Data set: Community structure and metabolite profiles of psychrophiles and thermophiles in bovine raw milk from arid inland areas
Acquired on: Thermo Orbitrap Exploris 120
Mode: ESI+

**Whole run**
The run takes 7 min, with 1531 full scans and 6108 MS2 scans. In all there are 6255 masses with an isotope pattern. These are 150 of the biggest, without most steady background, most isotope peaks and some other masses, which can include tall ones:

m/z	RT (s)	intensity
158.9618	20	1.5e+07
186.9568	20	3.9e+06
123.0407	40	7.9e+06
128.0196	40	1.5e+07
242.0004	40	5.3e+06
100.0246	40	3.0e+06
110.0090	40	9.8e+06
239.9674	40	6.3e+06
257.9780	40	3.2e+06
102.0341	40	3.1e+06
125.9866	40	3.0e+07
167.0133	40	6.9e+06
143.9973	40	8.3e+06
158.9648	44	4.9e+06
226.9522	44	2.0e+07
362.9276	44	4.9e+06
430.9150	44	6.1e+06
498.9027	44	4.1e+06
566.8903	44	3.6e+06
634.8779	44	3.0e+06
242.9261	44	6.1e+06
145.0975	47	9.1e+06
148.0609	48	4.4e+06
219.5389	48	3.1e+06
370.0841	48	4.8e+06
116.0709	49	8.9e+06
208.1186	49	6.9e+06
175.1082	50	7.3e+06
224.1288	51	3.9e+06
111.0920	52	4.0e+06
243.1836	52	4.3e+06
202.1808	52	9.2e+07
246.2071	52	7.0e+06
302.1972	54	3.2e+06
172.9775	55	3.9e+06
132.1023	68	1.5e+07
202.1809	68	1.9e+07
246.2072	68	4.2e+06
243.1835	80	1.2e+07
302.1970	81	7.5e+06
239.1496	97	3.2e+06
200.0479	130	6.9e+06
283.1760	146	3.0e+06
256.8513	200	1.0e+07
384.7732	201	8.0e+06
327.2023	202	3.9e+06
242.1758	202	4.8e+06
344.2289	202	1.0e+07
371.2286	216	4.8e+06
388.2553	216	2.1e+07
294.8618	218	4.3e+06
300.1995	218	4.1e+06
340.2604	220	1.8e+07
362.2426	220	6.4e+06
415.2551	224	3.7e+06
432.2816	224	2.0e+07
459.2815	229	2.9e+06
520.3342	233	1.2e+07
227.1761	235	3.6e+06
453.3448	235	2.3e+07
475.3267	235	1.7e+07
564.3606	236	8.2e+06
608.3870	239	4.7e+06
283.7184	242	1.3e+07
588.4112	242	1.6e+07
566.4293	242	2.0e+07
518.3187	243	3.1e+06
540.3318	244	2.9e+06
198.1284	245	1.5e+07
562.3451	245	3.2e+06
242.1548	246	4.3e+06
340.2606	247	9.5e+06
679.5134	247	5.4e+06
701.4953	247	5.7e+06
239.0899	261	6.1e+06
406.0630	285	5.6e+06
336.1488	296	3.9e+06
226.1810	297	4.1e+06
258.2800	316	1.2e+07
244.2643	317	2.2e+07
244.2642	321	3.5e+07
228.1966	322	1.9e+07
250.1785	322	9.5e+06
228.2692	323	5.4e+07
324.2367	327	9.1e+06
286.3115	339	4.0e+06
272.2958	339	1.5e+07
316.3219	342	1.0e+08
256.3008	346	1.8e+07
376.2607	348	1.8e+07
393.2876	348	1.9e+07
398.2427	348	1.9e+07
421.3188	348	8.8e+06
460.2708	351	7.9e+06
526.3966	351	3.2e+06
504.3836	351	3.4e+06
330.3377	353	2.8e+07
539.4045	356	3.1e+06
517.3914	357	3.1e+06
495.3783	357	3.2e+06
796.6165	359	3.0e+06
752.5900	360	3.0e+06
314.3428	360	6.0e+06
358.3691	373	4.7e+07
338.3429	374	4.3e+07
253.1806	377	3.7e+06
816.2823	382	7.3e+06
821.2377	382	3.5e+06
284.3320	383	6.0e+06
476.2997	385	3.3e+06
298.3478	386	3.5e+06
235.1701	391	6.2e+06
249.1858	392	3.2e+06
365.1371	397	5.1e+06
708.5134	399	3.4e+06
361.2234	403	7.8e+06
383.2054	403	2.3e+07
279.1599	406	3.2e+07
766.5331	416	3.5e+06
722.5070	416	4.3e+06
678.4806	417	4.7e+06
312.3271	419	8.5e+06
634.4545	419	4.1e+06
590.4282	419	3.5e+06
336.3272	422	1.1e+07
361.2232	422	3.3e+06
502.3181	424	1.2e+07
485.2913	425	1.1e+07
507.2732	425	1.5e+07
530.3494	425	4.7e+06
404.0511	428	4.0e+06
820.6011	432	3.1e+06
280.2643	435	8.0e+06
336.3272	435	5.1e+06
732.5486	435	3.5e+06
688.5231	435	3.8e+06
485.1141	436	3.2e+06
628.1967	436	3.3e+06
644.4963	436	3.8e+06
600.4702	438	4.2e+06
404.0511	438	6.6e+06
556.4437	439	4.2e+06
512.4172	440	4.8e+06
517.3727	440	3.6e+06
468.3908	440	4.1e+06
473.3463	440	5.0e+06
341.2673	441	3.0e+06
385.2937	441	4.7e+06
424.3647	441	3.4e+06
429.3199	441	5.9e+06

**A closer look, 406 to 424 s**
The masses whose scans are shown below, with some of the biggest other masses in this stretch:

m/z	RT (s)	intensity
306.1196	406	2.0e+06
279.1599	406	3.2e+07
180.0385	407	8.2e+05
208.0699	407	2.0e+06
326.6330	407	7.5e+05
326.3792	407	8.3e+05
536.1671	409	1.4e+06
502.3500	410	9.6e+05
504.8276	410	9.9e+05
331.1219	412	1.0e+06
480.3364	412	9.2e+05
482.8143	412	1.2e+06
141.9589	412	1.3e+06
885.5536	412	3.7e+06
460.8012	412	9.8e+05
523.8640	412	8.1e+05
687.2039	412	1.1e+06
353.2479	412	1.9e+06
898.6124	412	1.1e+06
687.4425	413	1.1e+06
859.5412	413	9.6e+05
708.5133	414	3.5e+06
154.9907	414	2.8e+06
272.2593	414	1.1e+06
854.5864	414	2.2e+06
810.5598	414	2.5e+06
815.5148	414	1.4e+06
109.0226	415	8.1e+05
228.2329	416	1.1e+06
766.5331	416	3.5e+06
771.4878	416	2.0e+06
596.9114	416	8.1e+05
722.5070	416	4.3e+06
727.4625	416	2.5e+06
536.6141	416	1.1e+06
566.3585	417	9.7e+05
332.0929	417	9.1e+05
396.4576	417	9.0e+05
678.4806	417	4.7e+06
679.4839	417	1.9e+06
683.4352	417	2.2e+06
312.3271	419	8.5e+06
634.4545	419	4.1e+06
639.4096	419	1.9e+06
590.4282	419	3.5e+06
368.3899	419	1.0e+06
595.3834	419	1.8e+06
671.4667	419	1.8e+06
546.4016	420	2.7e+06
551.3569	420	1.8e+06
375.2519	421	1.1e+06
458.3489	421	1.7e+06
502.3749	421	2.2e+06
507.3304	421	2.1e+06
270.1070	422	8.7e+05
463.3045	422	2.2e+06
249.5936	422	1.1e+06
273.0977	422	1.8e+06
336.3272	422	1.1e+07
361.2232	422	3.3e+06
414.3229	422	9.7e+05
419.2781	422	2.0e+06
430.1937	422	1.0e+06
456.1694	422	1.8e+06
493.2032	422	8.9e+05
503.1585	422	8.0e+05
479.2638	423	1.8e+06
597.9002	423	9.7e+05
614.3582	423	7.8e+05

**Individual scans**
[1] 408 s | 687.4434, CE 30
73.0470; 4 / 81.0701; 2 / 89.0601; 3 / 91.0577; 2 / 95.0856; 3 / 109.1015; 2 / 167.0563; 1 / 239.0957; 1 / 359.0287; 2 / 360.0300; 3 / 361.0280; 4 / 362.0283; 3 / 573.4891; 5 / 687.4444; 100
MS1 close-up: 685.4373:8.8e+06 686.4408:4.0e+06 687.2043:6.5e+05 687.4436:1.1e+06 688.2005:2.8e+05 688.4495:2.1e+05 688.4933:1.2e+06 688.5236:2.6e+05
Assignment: Low-mass fragments fit 109.1015 C8H13+, 95.0856 C7H11+, 89.0601 C4H9O2+, 81.0701 C6H9+. Possible markers: 89.0601 (polyethylene glycol unit).

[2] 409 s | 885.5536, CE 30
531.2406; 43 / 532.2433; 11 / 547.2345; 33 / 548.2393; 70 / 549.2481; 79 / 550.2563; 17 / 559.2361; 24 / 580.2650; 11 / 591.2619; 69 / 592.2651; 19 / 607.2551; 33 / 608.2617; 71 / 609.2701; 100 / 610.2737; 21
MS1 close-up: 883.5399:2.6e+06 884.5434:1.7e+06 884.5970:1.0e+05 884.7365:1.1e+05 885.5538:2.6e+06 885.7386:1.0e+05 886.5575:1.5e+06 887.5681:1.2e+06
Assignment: Ion formula probably C55H73N4O6+.

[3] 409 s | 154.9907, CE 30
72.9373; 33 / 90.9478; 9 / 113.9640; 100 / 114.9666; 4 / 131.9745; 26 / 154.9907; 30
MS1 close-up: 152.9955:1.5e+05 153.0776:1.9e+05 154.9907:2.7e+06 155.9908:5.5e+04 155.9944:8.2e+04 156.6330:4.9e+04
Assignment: Reads as inorganic or metal-containing ion. Confidence 0.80.

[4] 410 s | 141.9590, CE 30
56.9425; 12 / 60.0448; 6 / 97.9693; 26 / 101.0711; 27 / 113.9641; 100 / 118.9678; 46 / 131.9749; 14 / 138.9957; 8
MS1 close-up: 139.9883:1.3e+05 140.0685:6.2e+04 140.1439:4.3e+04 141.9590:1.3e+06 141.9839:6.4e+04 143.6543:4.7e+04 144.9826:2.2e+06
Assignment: Reads as inorganic or metal-containing ion. Confidence 0.80.

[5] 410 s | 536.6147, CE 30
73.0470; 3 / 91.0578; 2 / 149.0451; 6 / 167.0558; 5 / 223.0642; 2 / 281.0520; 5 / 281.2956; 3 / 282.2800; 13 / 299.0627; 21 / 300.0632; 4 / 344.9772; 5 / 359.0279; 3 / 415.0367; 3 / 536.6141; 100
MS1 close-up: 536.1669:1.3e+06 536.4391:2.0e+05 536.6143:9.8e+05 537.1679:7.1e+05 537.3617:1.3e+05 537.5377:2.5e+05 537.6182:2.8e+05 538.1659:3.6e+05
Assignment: Low-mass fragments fit 149.0451 C5H9O5+. The spectrum may be mixed.

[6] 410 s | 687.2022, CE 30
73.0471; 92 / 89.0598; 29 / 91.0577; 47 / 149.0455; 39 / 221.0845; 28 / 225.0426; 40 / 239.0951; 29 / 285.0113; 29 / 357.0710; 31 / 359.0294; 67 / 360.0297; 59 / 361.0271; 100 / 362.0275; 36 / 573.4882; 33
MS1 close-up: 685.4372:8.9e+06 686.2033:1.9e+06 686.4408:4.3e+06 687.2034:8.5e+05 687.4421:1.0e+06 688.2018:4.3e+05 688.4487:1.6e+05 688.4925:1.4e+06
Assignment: Reads as siloxane background ion. Confidence 0.95. The spectrum may be mixed.

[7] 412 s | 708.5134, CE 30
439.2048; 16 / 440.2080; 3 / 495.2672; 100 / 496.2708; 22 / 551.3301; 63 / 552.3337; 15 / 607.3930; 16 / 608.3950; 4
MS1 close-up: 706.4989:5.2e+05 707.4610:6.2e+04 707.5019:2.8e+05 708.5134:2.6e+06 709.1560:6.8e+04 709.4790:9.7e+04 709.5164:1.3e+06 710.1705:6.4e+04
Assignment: Tentative formulas, best first: C44H71NO4P+, score 0.38.

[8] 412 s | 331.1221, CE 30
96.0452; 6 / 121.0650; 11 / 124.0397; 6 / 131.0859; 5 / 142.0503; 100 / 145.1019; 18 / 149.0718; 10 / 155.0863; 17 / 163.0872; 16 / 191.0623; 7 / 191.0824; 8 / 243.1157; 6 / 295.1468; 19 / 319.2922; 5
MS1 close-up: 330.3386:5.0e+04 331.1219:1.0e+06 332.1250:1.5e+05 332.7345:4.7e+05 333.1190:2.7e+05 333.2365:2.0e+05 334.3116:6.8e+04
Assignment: Low-mass fragments fit 155.0863 C12H11+, 145.1019 C11H13+, 142.0503 C6H8NO3+, 124.0397 C6H6NO2+, 121.0650 C8H9O+, 96.0452 C5H6NO+.

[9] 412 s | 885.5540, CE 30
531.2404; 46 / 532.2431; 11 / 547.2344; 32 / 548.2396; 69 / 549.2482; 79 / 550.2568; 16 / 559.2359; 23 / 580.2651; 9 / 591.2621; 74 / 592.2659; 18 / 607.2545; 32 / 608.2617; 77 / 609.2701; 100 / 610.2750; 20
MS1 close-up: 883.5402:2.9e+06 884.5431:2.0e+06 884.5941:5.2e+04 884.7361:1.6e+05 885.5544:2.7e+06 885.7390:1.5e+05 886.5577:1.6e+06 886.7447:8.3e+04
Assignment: Ion formula probably C55H73N4O6+.

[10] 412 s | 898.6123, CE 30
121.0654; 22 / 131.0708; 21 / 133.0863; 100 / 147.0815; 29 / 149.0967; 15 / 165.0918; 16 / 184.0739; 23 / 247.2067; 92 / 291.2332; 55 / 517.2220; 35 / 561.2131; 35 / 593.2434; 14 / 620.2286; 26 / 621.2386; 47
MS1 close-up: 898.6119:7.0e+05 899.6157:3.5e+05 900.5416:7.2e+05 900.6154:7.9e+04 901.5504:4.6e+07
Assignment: Tentatively CCCCCCCCCc1ccc(OCCOCCOCCOCCOCCOCCOCCOCCOCCOCCOCCOCCOCCOCCOCCO)cc1 or a related isomer (C45H84O16, [M+NH4]+). Confidence 0.51.
Fragment ions:
291.2332: C19H31O2+
247.2067: C17H27O+
165.0918: C10H13O2+
149.0967: C10H13O+
147.0815: C10H11O+
133.0863: C6H13O3+
131.0708: C6H11O3+
121.0654: C8H9O+
Candidates for C45H84O16 [M+NH4]+, with the chance of each:
24% CCCCCCCCCc1ccc(OCCOCCOCCOCCOCCOCCOCCOCCOCCOCCOCCOCCOCCOCCOCCO)cc1
4% CCCCCC(C)(CC)c1ccc(OCCOCCOCCOCCOCCOCCOCCOCCOCCOCCOCCOCCOCCOCCOCCO)cc1
72% other

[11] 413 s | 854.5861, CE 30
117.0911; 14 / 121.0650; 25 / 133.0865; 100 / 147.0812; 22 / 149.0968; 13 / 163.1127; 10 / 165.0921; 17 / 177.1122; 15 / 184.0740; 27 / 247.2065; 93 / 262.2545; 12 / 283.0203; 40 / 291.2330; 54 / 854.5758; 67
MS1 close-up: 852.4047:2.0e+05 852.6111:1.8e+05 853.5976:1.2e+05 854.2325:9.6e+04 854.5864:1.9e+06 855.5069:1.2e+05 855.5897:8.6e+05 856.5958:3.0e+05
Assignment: Tentatively CCCCCCCCCc1ccc(OCCOCCOCCOCCOCCOCCOCCOCCOCCOCCOCCOCCOCCOCCO)cc1 or a related isomer (C43H80O15, [M+NH4]+). Confidence 0.51.
Fragment ions:
291.2330: C19H31O2+
262.2545: C18H32N+
247.2065: C17H27O+
177.1122: C8H17O4+
165.0921: C10H13O2+
163.1127: C11H15O+
149.0968: C10H13O+
147.0812: C10H11O+
133.0865: C6H13O3+
121.0650: C8H9O+
117.0911: C6H13O2+
Candidates for C43H80O15 [M+NH4]+, with the chance of each:
22% CCCCCCCCCc1ccc(OCCOCCOCCOCCOCCOCCOCCOCCOCCOCCOCCOCCOCCOCCO)cc1
4% CCC(C)CCC(CC)c1ccc(OCCOCCOCCOCCOCCOCCOCCOCCOCCOCCOCCOCCOCCOCCO)cc1
3% CCCCCCC(C)(C)c1ccc(OCCOCCOCCOCCOCCOCCOCCOCCOCCOCCOCCOCCOCCOCCO)cc1
71% other

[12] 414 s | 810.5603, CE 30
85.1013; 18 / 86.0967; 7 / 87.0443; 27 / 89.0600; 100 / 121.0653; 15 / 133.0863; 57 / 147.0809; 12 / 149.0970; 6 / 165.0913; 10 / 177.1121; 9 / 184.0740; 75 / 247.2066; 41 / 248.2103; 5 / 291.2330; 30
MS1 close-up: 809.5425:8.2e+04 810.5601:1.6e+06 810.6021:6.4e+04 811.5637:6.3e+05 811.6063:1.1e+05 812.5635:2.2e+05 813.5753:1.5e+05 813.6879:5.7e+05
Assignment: Low-mass fragments fit 149.0970 C10H13O+, 133.0863 C6H13O3+, 121.0653 C8H9O+, 89.0600 C4H9O2+, 87.0443 C4H7O2+, 86.0967 C5H12N+, 85.1013 C6H13+. Possible markers: 133.0863 (polyethylene glycol unit), 89.0600 (polyethylene glycol unit).

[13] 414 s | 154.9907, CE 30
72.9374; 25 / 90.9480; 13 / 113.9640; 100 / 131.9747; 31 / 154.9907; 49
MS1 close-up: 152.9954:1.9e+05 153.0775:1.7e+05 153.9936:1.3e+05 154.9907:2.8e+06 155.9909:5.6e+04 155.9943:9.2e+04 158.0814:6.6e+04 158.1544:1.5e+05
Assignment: Reads as inorganic or metal-containing ion. Confidence 0.80.

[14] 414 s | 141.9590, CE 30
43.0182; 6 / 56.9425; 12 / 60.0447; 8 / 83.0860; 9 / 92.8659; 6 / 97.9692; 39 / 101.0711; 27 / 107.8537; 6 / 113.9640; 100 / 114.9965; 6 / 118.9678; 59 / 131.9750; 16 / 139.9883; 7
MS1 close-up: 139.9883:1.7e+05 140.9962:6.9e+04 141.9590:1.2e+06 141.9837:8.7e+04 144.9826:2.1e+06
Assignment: Reads as inorganic or metal-containing ion. Confidence 0.80.

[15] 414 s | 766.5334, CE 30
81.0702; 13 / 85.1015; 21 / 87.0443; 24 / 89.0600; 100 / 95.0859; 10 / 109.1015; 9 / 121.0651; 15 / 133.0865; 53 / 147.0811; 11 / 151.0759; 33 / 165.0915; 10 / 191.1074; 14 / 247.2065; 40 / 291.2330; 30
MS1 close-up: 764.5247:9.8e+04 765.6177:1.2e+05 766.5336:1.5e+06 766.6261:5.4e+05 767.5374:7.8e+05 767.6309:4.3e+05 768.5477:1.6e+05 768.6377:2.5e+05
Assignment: Tentatively CCCCCCCCCc1ccc(OCCOCCOCCOCCOCCOCCOCCOCCOCCOCCOCCOCCO)cc1 or a related isomer (C39H72O13, [M+NH4]+). Confidence 0.52.
Fragment ions:
291.2330: C19H31O2+
247.2065: C17H27O+
191.1074: C12H15O2+
165.0915: C10H13O2+
151.0759: C9H11O2+
147.0811: C10H11O+
133.0865: C6H13O3+
121.0651: C8H9O+
109.1015: C8H13+
95.0859: C7H11+
89.0600: C4H9O2+
87.0443: C4H7O2+
85.1015: C6H13+
81.0702: C6H9+
Candidates for C39H72O13 [M+NH4]+, with the chance of each:
32% CCCCCCCCCc1ccc(OCCOCCOCCOCCOCCOCCOCCOCCOCCOCCOCCOCCO)cc1
4% CCCCCCC(C)(C)c1ccc(OCCOCCOCCOCCOCCOCCOCCOCCOCCOCCOCCOCCO)cc1
64% other

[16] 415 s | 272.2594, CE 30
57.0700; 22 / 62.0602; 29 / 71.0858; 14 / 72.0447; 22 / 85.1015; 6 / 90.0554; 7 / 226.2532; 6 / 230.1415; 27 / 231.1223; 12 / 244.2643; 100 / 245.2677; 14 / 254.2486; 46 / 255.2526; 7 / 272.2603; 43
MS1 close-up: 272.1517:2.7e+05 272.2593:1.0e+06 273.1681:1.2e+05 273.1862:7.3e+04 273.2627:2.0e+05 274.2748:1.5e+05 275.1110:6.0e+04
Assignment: C16H34NO2+; most likely C16H33NO2 as [M+H]+. No structure assigned. Confidence 0.85.
Fragment ions:
272.2603: C16H34NO2+ precursor
254.2486: C16H32NO+ (H2O lost)
244.2643: C15H34NO+ (CO lost)
226.2532: C15H32N+ (CH2O2 lost)
90.0554: C3H8NO2+
85.1015: C6H13+
72.0447: C3H6NO+
71.0858: C5H11+
62.0602: C2H8NO+
57.0700: C4H9+

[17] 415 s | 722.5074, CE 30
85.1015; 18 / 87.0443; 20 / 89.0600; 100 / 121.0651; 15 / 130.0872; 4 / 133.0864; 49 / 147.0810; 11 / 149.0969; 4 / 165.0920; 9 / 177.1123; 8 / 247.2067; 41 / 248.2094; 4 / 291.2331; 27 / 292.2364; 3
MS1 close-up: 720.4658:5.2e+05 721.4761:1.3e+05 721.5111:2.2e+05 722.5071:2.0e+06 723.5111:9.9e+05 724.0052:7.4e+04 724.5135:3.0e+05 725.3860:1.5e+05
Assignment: Tentatively CCCCCCCCCc1ccc(OCCOCCOCCOCCOCCOCCOCCOCCOCCOCCOCCO)cc1 or a related isomer (C37H68O12, [M+NH4]+). Confidence 0.52. Likely class: Phenol ethers.
Fragment ions:
291.2331: C19H31O2+
247.2067: C17H27O+
177.1123: C8H17O4+
165.0920: C10H13O2+
147.0810: C10H11O+
133.0864: C6H13O3+
121.0651: C8H9O+
89.0600: C4H9O2+
87.0443: C4H7O2+
85.1015: C6H13+
Candidates for C37H68O12 [M+NH4]+, with the chance of each:
37% CCCCCCCCCc1ccc(OCCOCCOCCOCCOCCOCCOCCOCCOCCOCCOCCO)cc1
11% CCCCCCC(C)(C)c1ccc(OCCOCCOCCOCCOCCOCCOCCOCCOCCOCCOCCO)cc1
6% CCC(C)CCC(CC)c1ccc(OCCOCCOCCOCCOCCOCCOCCOCCOCCOCCOCCO)cc1
46% other

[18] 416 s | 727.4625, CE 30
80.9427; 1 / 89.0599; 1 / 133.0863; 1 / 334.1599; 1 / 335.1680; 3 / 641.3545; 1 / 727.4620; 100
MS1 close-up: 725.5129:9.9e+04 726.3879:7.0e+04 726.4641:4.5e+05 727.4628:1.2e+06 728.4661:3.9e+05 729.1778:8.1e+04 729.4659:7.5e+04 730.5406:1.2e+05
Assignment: Comes out with scan 17, and the two masses fit one molecule, C37H68O12, as [M+NH4]+ there and [M+Na]+ here. Tentatively CCCCCCCCCc1ccc(OCCOCCOCCOCCOCCOCCOCCOCCOCCOCCOCCO)cc1 or a related isomer (C37H68O12, [M+Na]+). This ion alone may not settle the call. Confidence 0.52.
Fragment ions:
727.4620: C37H68NaO12+ precursor
641.3545: C31H54NaO12+ (C6H14 lost)
335.1680: C13H28NaO8+
133.0863: C6H13O3+
89.0599: C4H9O2+

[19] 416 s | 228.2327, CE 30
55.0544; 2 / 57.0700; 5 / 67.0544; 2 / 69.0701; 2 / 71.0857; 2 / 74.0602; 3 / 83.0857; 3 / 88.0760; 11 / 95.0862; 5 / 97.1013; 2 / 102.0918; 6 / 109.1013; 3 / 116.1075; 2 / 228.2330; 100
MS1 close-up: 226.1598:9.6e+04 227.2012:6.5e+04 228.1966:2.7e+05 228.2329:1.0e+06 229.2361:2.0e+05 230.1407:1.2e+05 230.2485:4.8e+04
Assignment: Likely Tetradecanamide, CCCCCCCCCCCCCC(N)=O or a close isomer (C14H29NO, [M+H]+). Confidence 0.90. Likely class: Fatty Acyls.
Fragment ions:
228.2330: C14H30NO+ precursor
116.1075: C6H14NO+
109.1013: C8H13+
102.0918: C5H12NO+
97.1013: C7H13+
95.0862: C7H11+
88.0760: C4H10NO+
83.0857: C6H11+
74.0602: C3H8NO+
71.0857: C5H11+
69.0701: C5H9+
67.0544: C5H7+
57.0700: C4H9+
55.0544: C4H7+

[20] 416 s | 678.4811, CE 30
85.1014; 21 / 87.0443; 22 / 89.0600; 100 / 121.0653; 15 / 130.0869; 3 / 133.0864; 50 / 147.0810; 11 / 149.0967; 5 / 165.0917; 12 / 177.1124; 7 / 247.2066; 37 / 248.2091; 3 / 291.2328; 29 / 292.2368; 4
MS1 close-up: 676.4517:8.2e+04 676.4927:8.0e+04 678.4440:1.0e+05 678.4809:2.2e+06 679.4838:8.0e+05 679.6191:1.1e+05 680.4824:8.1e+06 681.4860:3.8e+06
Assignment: Tentatively CCCCCCCCCc1ccc(OCCOCCOCCOCCOCCOCCOCCOCCOCCOCCO)cc1 or a related isomer (C35H64O11, [M+NH4]+). Confidence 0.52.
Fragment ions:
291.2328: C19H31O2+
247.2066: C17H27O+
177.1124: C8H17O4+
165.0917: C10H13O2+
149.0967: C10H13O+
147.0810: C10H11O+
133.0864: C6H13O3+
121.0653: C8H9O+
89.0600: C4H9O2+
87.0443: C4H7O2+
85.1014: C6H13+
Candidates for C35H64O11 [M+NH4]+, with the chance of each:
17% CCCCCCCCCc1ccc(OCCOCCOCCOCCOCCOCCOCCOCCOCCOCCO)cc1
14% CCCCCCC(C)(C)c1ccc(OCCOCCOCCOCCOCCOCCOCCOCCOCCOCCO)cc1
6% CC(C)CC(C)CC(C)c1ccc(OCCOCCOCCOCCOCCOCCOCCOCCOCCOCCO)cc1
63% other

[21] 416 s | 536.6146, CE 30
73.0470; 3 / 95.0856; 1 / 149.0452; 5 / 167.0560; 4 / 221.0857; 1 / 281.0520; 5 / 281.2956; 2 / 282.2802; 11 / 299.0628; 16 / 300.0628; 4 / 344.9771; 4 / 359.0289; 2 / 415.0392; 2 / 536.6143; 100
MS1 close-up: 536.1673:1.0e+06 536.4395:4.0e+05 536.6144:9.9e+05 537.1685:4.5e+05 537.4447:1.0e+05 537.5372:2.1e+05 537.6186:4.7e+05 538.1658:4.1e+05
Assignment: Low-mass fragments fit 149.0452 C5H9O5+, 95.0856 C7H11+. The spectrum may be mixed.

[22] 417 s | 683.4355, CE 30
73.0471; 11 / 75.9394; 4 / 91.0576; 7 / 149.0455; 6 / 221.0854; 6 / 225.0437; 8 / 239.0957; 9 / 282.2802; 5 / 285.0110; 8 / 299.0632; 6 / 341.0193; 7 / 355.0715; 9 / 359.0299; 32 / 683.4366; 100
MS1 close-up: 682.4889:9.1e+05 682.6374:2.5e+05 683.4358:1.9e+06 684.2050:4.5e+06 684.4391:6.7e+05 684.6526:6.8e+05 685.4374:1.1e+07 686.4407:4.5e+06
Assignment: Elutes with scan 20, and the two masses fit one molecule, C35H64O11, as [M+NH4]+ there and [M+Na]+ here. So this ion is probably C35H64NaO11+.

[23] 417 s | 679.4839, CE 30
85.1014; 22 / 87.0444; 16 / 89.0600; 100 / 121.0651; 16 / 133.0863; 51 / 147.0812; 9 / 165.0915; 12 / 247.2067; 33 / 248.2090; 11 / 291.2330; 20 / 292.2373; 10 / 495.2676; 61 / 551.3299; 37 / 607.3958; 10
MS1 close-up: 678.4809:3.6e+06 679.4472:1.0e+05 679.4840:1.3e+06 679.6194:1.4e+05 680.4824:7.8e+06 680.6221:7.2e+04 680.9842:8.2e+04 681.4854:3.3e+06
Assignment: Composition C35H68NO11+; not identified further. The selected precursor is its M+1 isotope peak. Confidence 0.97.

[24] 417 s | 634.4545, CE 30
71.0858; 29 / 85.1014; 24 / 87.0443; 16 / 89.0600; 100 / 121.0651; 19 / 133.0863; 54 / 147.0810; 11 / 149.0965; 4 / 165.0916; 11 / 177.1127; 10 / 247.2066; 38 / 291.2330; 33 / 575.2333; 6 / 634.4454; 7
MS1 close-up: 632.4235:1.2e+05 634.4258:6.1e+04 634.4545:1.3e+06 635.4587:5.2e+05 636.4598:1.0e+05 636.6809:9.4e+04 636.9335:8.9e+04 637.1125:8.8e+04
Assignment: Neutral formula C33H60O10 ([M+NH4]+); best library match Nonoxynol-9, SMILES CCCCCCCCCc1ccc(OCCOCCOCCOCCOCCOCCOCCOCCOCCO)cc1.
Fragment ions:
291.2330: C19H31O2+ (piece *CCOCCOc1ccc(CCCCCCCCC)cc1)
247.2066: C17H27O+ (piece *CCOc1ccc(CCCCCCCCC)cc1)
177.1127: C8H17O4+ (piece *CCOCCOCCOCCO)
165.0916: C10H13O2+
149.0965: C10H13O+
147.0810: C10H11O+
133.0863: C6H13O3+ (piece *CCOCCOCCO)
121.0651: C8H9O+
89.0600: C4H9O2+ (piece *CCOCCO)
87.0443: C4H7O2+
85.1014: C6H13+ (piece *CCCCCC)
71.0858: C5H11+ (piece *CCCCC)

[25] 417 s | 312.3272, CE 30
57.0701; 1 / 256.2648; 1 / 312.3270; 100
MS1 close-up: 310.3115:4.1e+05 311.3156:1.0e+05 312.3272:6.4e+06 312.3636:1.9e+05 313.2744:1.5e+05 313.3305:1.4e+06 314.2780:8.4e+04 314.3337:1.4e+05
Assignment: Composition C20H42NO+; not identified further. A better scan would help confirm this. Confidence 0.98.
Fragment ions:
312.3270: C20H42NO+ precursor
256.2648: C16H34NO+ (C4H8 lost)
57.0701: C4H9+
Candidates for C20H41NO [M+H]+, with the chance of each:
14% Icosanamide, CCCCCCCCCCCCCCCCCCCC(N)=O
7% N-tetradecylhexanamide, CCCCCCCCCCCCCCNC(=O)CCCCC
79% other

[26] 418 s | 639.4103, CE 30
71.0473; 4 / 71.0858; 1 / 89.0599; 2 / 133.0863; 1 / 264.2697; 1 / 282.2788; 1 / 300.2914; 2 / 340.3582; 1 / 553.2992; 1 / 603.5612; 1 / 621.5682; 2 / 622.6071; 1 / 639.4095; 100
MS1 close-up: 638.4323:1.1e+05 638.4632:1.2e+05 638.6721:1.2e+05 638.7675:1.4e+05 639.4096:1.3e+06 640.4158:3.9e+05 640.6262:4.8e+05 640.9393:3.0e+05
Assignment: Elutes with scan 24, and together they fit one molecule, C33H60O10, as [M+NH4]+ there and [M+Na]+ here. So this ion is probably C33H60NaO10+.

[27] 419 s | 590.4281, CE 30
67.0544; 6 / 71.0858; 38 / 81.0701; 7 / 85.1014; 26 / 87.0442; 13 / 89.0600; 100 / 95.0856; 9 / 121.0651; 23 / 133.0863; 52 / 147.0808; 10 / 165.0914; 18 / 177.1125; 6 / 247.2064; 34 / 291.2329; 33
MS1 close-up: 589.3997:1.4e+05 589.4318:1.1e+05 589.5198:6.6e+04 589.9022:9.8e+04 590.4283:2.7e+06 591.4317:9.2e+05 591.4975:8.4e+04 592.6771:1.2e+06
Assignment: Tentatively CCCCCCCCCc1ccc(OCCOCCOCCOCCOCCOCCOCCOCCO)cc1 or a related isomer (C31H56O9, [M+NH4]+). Confidence 0.53.
Fragment ions:
291.2329: C19H31O2+
247.2064: C17H27O+
165.0914: C10H13O2+
147.0808: C10H11O+
121.0651: C8H9O+
95.0856: C7H11+
87.0442: C4H7O2+
85.1014: C6H13+
81.0701: C6H9+
71.0858: C5H11+
67.0544: C5H7+
Candidates for C31H56O9 [M+NH4]+, with the chance of each:
42% CCCCCCCCCc1ccc(OCCOCCOCCOCCOCCOCCOCCOCCO)cc1
7% CCCCCCC(C)(C)c1ccc(OCCOCCOCCOCCOCCOCCOCCOCCO)cc1
3% CCC(C)CCC(CC)c1ccc(OCCOCCOCCOCCOCCOCCOCCOCCO)cc1
48% other

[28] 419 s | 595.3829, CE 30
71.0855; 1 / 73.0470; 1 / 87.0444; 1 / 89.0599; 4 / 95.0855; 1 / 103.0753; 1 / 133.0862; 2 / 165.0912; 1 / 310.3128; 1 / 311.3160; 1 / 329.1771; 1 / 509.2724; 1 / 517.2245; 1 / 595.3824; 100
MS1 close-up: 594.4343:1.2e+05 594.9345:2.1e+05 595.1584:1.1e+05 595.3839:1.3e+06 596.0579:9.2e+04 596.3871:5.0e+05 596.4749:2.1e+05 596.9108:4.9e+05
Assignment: Appears at about the same time as scan 27, and the two masses fit one molecule, C31H56O9, as [M+NH4]+ there and [M+Na]+ here. Tentatively CCCCCCCCCc1ccc(OCCOCCOCCOCCOCCOCCOCCOCCO)cc1 or a related isomer (C31H56O9, [M+Na]+). This ion alone may not settle the call. Confidence 0.52.
Fragment ions:
595.3824: C31H56NaO9+ precursor
509.2724: C25H42NaO9+ (C6H14 lost)
165.0912: C10H13O2+
103.0753: C5H11O2+
95.0855: C7H11+
87.0444: C4H7O2+
71.0855: C5H11+

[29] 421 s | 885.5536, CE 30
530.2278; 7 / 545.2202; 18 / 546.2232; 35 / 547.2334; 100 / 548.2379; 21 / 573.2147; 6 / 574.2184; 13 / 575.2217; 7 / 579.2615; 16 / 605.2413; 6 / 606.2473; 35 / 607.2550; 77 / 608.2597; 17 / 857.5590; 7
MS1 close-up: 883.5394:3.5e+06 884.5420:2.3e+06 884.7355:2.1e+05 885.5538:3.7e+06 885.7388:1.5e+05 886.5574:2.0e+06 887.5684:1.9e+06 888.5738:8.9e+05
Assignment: Ion formula probably C55H73N4O6+.

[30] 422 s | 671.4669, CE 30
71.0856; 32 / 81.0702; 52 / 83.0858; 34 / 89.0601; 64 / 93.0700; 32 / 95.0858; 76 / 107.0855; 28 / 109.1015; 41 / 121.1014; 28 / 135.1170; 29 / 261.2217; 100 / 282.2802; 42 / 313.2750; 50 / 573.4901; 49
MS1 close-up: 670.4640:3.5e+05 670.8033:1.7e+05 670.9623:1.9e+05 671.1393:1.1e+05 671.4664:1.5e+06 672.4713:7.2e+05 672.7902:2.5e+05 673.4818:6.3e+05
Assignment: [M+H]+ of PA 34:3, C37H67O8P. Confidence 0.90.
Fragment ions:
573.4901: C37H65O4+ (H3PO4 lost)
313.2750: C19H37O3+
261.2217: C18H29O+
135.1170: C10H15+
121.1014: C9H13+
109.1015: C8H13+
107.0855: C8H11+
95.0858: C7H11+
93.0700: C7H9+
83.0858: C6H11+
81.0702: C6H9+
71.0856: C5H11+

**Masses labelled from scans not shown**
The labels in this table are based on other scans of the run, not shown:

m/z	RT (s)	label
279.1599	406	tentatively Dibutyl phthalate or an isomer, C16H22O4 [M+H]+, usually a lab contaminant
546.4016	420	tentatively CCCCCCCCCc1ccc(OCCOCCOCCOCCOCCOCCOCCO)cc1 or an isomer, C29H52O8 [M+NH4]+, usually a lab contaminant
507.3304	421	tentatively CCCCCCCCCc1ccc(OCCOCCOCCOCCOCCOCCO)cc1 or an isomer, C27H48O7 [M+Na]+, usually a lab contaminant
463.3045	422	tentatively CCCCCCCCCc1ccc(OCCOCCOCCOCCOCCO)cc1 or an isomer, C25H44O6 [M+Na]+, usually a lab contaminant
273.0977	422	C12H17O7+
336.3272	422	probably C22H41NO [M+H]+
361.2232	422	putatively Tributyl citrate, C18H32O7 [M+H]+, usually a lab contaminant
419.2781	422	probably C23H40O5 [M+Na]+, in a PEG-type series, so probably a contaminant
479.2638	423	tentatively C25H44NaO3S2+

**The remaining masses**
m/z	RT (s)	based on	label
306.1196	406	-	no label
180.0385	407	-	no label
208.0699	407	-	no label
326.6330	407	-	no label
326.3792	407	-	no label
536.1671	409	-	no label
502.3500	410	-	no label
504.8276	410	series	probably a PEG-type polymer or detergent, one of a series 44.026 Da apart in neutral mass
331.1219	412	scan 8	no label
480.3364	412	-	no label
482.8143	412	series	probably a PEG-type polymer or detergent, one of a series 44.026 Da apart in neutral mass
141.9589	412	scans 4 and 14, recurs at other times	probably an inorganic or metal-containing ion (perhaps background, or a peak's tail)
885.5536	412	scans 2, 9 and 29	tentatively C55H73N4O6+
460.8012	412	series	probably a PEG-type polymer or detergent, one of a series 44.026 Da apart in neutral mass
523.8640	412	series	probably a PEG-type polymer or detergent, one of a series 44.026 Da apart in neutral mass
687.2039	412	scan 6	probably a siloxane background ion
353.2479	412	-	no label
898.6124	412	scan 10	tentatively CCCCCCCCCc1ccc(OCCOCCOCCOCCOCCOCCOCCOCCOCCOCCOCCOCCOCCOCCOCCO)cc1 or an isomer, C45H84O16 [M+NH4]+, usually a lab contaminant
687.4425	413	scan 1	no label
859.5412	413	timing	probably [M+Na]+ of the molecule that gives 854.5864 (C43H80O15), usually a lab contaminant
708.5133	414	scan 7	no label
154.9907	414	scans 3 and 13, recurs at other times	probably an inorganic or metal-containing ion (perhaps background, or a peak's tail)
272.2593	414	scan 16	probably C16H33NO2 [M+H]+
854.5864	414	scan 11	tentatively CCCCCCCCCc1ccc(OCCOCCOCCOCCOCCOCCOCCOCCOCCOCCOCCOCCOCCOCCO)cc1 or an isomer, C43H80O15 [M+NH4]+, usually a lab contaminant
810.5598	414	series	probably a PEG-type polymer or detergent, one of a series 44.026 Da apart in neutral mass
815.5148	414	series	probably a PEG-type polymer or detergent, one of a series 44.026 Da apart in neutral mass
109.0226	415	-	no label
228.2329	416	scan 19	likely Tetradecanamide or an isomer, C14H29NO [M+H]+, usually a lab contaminant
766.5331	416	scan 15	tentatively CCCCCCCCCc1ccc(OCCOCCOCCOCCOCCOCCOCCOCCOCCOCCOCCOCCO)cc1 or an isomer, C39H72O13 [M+NH4]+, usually a lab contaminant
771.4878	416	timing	probably [M+Na]+ of the molecule that gives 766.5331 (C39H72O13), usually a lab contaminant
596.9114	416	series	probably a PEG-type polymer or detergent, one of a series 44.026 Da apart in neutral mass
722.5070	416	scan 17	tentatively CCCCCCCCCc1ccc(OCCOCCOCCOCCOCCOCCOCCOCCOCCOCCOCCO)cc1 or an isomer, C37H68O12 [M+NH4]+, usually a lab contaminant
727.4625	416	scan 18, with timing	probably [M+Na]+ of the molecule that gives 722.5070 (C37H68O12), usually a lab contaminant
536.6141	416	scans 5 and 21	no label
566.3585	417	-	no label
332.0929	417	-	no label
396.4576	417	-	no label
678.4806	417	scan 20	tentatively CCCCCCCCCc1ccc(OCCOCCOCCOCCOCCOCCOCCOCCOCCOCCO)cc1 or an isomer, C35H64O11 [M+NH4]+, usually a lab contaminant
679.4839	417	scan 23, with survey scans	probably an isotope peak of 678.4806
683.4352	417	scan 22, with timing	probably [M+Na]+ of the molecule that gives 678.4806 (C35H64O11), usually a lab contaminant
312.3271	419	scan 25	probably C20H42NO+
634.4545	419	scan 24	putatively Nonoxynol-9, C33H60O10 [M+NH4]+, usually a lab contaminant
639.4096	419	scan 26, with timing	probably [M+Na]+ of the molecule that gives 634.4545 (putatively Nonoxynol-9), usually a lab contaminant
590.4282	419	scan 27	tentatively CCCCCCCCCc1ccc(OCCOCCOCCOCCOCCOCCOCCOCCO)cc1 or an isomer, C31H56O9 [M+NH4]+, usually a lab contaminant
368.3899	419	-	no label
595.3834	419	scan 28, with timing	probably [M+Na]+ of the molecule that gives 590.4282 (tentatively CCCCCCCCCc1ccc(OCCOCCOCCOCCOCCOCCOCCOCCO)cc1 or an isomer), usually a lab contaminant
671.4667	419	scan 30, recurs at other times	PA 34:3, C37H67O8P [M+H]+ (perhaps background, or a peak's tail)
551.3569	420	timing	probably [M+Na]+ of the molecule that gives 546.4016 (tentatively CCCCCCCCCc1ccc(OCCOCCOCCOCCOCCOCCOCCO)cc1 or an isomer), usually a lab contaminant
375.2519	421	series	probably a PEG-type polymer or detergent, one of a series 44.026 Da apart in neutral mass
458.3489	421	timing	probably [M+NH4]+ of the molecule that gives 463.3045 (tentatively CCCCCCCCCc1ccc(OCCOCCOCCOCCOCCO)cc1 or an isomer), usually a lab contaminant
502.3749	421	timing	probably [M+NH4]+ of the molecule that gives 507.3304 (tentatively CCCCCCCCCc1ccc(OCCOCCOCCOCCOCCOCCO)cc1 or an isomer), usually a lab contaminant
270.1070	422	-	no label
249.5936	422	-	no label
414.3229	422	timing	probably [M+NH4]+ of the molecule that gives 419.2781 (C23H40O5), in a PEG-type series, so probably a contaminant
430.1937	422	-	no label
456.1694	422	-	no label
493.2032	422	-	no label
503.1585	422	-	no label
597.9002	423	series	probably a PEG-type polymer or detergent, one of a series 44.026 Da apart in neutral mass
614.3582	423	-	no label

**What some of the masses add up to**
- At 414 s, 2 masses probably come from one molecule, tentatively CCCCCCCCCc1ccc(OCCOCCOCCOCCOCCOCCOCCOCCOCCOCCOCCOCCOCCOCCO)cc1 or an isomer (C43H80O15), usually a lab contaminant: 854.5864 [M+NH4]+ and 859.5412 [M+Na]+.
- At 416 s, 2 masses probably come from one molecule, tentatively CCCCCCCCCc1ccc(OCCOCCOCCOCCOCCOCCOCCOCCOCCOCCOCCOCCO)cc1 or an isomer (C39H72O13), usually a lab contaminant: 766.5331 [M+NH4]+ and 771.4878 [M+Na]+.
- At 416 s, 2 masses probably come from one molecule, tentatively CCCCCCCCCc1ccc(OCCOCCOCCOCCOCCOCCOCCOCCOCCOCCOCCO)cc1 or an isomer (C37H68O12), usually a lab contaminant: 722.5070 [M+NH4]+ and 727.4625 [M+Na]+.
- At 417 s, 2 masses probably come from one molecule, tentatively CCCCCCCCCc1ccc(OCCOCCOCCOCCOCCOCCOCCOCCOCCOCCO)cc1 or an isomer (C35H64O11), usually a lab contaminant: 678.4806 [M+NH4]+ and 683.4352 [M+Na]+.
- At 419 s, 2 masses probably come from one molecule, putatively Nonoxynol-9 (C33H60O10), usually a lab contaminant: 634.4545 [M+NH4]+ and 639.4096 [M+Na]+.
- At 419 s, 2 masses probably come from one molecule, tentatively CCCCCCCCCc1ccc(OCCOCCOCCOCCOCCOCCOCCOCCO)cc1 or an isomer (C31H56O9), usually a lab contaminant: 590.4282 [M+NH4]+ and 595.3834 [M+Na]+.
- At 420 s, 2 masses probably come from one molecule, tentatively CCCCCCCCCc1ccc(OCCOCCOCCOCCOCCOCCOCCO)cc1 or an isomer (C29H52O8), usually a lab contaminant: 546.4016 [M+NH4]+ and 551.3569 [M+Na]+.
- At 421 s, 2 masses probably come from one molecule, tentatively CCCCCCCCCc1ccc(OCCOCCOCCOCCOCCOCCO)cc1 or an isomer (C27H48O7), usually a lab contaminant: 507.3304 [M+Na]+ and 502.3749 [M+NH4]+.
- At 422 s, 2 masses probably come from one molecule, tentatively CCCCCCCCCc1ccc(OCCOCCOCCOCCOCCO)cc1 or an isomer (C25H44O6), usually a lab contaminant: 463.3045 [M+Na]+ and 458.3489 [M+NH4]+.
- At 422 s, 2 masses probably come from one molecule, C23H40O5, in a PEG-type series, so probably a contaminant: 419.2781 [M+Na]+ and 414.3229 [M+NH4]+.